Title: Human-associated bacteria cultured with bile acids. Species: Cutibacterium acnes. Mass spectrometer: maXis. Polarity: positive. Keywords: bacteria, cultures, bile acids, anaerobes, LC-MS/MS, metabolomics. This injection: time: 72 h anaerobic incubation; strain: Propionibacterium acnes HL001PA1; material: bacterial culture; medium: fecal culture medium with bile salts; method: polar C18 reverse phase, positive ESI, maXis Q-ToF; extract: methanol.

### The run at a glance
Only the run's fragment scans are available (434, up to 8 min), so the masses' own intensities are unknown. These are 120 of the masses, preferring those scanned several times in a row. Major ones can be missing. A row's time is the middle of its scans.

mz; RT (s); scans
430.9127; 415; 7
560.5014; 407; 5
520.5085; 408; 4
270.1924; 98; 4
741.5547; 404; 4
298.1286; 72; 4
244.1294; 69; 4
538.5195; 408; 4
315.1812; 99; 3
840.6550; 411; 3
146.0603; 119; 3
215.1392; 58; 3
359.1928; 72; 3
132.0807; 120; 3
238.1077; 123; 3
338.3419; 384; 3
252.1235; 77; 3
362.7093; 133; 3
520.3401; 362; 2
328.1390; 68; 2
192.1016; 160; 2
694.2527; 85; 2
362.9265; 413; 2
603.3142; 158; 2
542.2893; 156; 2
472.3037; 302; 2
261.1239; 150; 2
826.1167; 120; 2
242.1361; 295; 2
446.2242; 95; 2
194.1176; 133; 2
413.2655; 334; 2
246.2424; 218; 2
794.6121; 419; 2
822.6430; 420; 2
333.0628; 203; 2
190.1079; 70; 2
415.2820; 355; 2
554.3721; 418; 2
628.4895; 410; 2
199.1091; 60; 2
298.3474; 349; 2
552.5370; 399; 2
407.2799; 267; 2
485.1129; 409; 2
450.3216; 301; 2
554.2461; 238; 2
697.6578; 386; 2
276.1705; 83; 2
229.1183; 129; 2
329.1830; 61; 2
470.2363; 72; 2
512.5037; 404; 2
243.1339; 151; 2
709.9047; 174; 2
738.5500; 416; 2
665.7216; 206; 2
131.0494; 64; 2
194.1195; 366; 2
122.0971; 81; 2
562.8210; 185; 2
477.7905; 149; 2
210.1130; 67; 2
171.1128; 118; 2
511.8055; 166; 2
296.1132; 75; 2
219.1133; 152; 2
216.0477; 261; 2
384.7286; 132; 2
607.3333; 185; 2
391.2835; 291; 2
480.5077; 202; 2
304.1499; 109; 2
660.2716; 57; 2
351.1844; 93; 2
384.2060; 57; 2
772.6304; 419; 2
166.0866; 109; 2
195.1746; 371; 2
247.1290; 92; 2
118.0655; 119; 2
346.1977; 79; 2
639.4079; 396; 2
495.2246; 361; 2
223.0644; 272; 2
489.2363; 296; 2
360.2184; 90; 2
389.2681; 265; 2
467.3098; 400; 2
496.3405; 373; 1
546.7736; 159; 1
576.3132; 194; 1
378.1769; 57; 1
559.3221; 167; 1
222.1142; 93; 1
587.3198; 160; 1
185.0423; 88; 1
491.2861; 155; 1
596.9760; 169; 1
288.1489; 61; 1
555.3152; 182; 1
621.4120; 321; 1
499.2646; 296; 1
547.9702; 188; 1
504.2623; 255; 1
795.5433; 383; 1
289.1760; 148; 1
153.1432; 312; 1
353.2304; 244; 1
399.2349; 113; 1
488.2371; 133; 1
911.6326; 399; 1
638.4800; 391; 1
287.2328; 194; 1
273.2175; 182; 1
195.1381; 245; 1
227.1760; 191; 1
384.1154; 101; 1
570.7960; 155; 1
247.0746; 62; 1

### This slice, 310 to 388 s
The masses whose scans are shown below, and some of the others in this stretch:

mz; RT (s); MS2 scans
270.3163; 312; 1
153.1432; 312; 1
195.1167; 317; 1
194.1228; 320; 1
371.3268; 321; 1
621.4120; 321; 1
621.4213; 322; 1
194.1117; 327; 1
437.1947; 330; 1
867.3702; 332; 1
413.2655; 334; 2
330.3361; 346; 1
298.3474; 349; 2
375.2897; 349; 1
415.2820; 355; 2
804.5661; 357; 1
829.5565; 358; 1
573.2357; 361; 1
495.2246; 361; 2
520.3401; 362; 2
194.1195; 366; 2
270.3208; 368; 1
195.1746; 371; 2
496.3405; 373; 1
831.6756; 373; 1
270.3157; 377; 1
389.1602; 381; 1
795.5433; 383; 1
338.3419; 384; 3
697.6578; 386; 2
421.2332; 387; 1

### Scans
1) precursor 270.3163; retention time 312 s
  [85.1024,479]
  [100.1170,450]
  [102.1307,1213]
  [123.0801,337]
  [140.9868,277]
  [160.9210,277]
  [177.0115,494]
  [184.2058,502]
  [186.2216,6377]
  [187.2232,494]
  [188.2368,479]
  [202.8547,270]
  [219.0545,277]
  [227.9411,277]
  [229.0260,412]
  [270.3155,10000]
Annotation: Composition C18H40N+; not identified further. Estimated probability 0.90. Likely class: Organonitrogen compounds. This scan alone may not settle the call.
Peak assignments:
270.3155: C18H40N+ precursor
186.2216: C12H28N+ (C6H12 lost)
184.2058: C12H26N+ (C6H14 lost)

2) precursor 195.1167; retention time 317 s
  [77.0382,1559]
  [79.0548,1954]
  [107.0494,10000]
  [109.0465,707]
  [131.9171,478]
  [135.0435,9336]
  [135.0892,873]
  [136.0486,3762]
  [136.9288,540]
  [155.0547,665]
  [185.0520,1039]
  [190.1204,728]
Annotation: Small ions: 79.0548 C6H7+, 77.0382 C6H5+. No confident formula. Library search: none.

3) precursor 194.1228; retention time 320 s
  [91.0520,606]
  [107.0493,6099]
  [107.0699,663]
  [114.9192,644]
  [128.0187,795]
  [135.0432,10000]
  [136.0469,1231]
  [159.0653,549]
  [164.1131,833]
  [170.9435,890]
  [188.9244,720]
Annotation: No confident formula. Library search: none.

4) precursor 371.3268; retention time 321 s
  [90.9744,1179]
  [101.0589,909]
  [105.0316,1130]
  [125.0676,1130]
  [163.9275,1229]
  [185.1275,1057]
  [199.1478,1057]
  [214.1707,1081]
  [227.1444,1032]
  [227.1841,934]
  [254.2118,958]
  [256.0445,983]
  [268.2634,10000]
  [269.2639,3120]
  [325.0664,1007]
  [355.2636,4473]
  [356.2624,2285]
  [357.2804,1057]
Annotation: Tentative composition C21H43N2O3+. Some main peaks are unassigned, so the spectrum may be mixed.

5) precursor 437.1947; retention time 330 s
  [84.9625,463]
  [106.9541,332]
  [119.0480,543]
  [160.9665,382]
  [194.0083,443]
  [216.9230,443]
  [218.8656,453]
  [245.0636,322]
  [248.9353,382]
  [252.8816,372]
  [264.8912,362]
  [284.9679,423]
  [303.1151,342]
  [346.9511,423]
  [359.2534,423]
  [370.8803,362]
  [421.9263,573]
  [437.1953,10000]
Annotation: Tentative composition C24H30NaO6+. This scan alone may not settle the call.

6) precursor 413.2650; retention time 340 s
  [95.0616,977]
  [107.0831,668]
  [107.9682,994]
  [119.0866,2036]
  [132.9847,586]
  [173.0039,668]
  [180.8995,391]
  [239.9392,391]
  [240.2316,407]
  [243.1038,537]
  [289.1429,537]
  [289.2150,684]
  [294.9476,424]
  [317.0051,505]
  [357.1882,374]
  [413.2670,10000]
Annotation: Tentative composition C24H38NaO4+. This scan alone may not settle the call.

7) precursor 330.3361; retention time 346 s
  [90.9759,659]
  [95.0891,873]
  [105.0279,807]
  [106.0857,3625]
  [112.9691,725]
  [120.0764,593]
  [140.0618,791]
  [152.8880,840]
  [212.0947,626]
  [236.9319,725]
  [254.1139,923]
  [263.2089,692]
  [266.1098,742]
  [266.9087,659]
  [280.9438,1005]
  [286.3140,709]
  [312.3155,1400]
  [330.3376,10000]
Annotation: Tentative composition C20H44NO2+.

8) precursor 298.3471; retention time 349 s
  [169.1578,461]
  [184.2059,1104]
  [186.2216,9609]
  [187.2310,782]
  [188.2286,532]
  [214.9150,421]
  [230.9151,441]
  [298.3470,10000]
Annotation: Composition C20H44N+; not identified further. This scan alone may not settle the call. Estimated probability 0.96.
Peak assignments:
298.3470: C20H44N+ precursor
186.2216: C12H28N+
184.2059: C12H26N+

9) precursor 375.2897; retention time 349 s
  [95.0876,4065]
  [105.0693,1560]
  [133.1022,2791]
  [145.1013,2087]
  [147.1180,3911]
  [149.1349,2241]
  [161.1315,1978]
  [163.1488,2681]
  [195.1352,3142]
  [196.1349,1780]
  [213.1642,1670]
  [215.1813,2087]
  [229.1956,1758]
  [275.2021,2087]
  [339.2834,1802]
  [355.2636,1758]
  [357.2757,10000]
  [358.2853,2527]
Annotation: Composition C24H39O3+; not identified further.

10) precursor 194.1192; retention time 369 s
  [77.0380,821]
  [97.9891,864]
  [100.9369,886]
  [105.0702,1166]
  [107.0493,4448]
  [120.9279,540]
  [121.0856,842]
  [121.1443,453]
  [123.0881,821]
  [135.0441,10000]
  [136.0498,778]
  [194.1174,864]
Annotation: Tentative composition C11H16NO2+. Estimated probability 0.79.
Peak assignments:
194.1174: C11H16NO2+ precursor
135.0441: C8H7O2+ (C3H9N lost)
107.0493: C7H7O+ (C4H9NO lost)
105.0702: C8H9+ (C3H7NO2 lost)
77.0380: C6H5+

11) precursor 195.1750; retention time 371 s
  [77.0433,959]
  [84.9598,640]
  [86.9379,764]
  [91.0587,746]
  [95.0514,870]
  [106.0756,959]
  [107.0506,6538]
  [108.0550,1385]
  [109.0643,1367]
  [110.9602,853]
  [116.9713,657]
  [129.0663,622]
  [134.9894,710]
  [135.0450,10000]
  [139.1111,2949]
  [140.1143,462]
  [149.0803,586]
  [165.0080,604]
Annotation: Composition C13H23O+; not identified further. This scan alone may not settle the call.

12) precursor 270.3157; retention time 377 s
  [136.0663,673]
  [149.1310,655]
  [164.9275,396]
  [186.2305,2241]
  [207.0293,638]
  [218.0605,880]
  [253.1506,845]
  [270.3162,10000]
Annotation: Tentative composition C18H40N+.

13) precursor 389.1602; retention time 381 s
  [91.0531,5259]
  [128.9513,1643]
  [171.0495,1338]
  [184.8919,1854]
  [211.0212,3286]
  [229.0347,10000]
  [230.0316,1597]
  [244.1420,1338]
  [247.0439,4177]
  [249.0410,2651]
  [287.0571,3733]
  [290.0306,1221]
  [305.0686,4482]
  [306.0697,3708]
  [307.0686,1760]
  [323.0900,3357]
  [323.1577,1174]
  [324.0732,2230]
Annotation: [M+H]+ of C22H28O2S2; best candidate, uncertain: Devimistat, O=C(O)CCCCC(CCSCc1ccccc1)SCc1ccccc1.

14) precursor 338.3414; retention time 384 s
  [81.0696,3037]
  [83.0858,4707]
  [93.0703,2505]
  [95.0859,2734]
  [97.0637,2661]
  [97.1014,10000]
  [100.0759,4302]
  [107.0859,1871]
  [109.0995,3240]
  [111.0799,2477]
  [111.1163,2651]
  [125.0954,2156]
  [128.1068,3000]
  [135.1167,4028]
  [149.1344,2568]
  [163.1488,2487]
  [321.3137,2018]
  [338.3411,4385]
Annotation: Ion C22H44NO+, likely [M+H]+ of C22H43NO; structure open. Estimated probability 0.96. Likely class: Fatty Acyls.
Peak assignments:
338.3411: C22H44NO+ precursor
163.1488: C12H19+
135.1167: C10H15+
128.1068: C7H14NO+
125.0954: C8H13O+
111.1163: C8H15+
111.0799: C7H11O+
107.0859: C8H11+
100.0759: C5H10NO+
97.1014: C7H13+
95.0859: C7H11+
93.0703: C7H9+
83.0858: C6H11+
81.0696: C6H9+

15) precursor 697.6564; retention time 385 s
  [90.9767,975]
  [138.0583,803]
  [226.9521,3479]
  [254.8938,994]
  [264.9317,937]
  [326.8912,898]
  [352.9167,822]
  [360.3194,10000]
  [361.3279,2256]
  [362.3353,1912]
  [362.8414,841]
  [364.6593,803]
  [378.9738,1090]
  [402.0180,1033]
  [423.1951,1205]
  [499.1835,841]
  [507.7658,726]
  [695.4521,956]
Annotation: Comes out with scan 14, and the two masses fit one molecule, C22H43NO, as [M+H]+ there and [2M+Na]+ here. The ion is then C44H86N2NaO2+.

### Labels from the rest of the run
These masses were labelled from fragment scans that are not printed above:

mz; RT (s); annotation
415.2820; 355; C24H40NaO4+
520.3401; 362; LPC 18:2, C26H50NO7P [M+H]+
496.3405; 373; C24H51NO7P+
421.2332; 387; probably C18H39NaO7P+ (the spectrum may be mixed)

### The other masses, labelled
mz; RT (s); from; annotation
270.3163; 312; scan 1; probably C18H40N+
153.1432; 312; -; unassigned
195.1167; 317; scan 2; unassigned
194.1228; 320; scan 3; unassigned
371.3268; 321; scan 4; tentatively C21H43N2O3+ (the spectrum may be mixed)
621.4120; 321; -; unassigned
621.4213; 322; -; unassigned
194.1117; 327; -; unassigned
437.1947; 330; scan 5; tentatively C24H30NaO6+
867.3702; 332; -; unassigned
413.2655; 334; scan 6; tentatively C24H38NaO4+
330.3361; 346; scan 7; tentatively C20H44NO2+
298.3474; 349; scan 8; probably C20H44N+
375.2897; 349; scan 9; probably C24H39O3+
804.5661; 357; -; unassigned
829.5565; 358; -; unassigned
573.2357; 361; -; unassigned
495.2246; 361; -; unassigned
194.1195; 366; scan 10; tentatively C11H16NO2+
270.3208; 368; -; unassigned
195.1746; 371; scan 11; probably C13H23O+
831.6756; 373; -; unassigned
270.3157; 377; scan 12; tentatively C18H40N+
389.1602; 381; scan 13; tentatively Devimistat, C22H28O2S2 [M+H]+
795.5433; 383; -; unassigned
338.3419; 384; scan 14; probably C22H43NO [M+H]+
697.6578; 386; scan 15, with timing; probably [2M+Na]+ of the molecule that gives 338.3419 (C22H43NO)

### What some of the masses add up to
- At 384 s, 2 masses probably come from one molecule, C22H43NO: 338.3419 [M+H]+ and 697.6578 [2M+Na]+.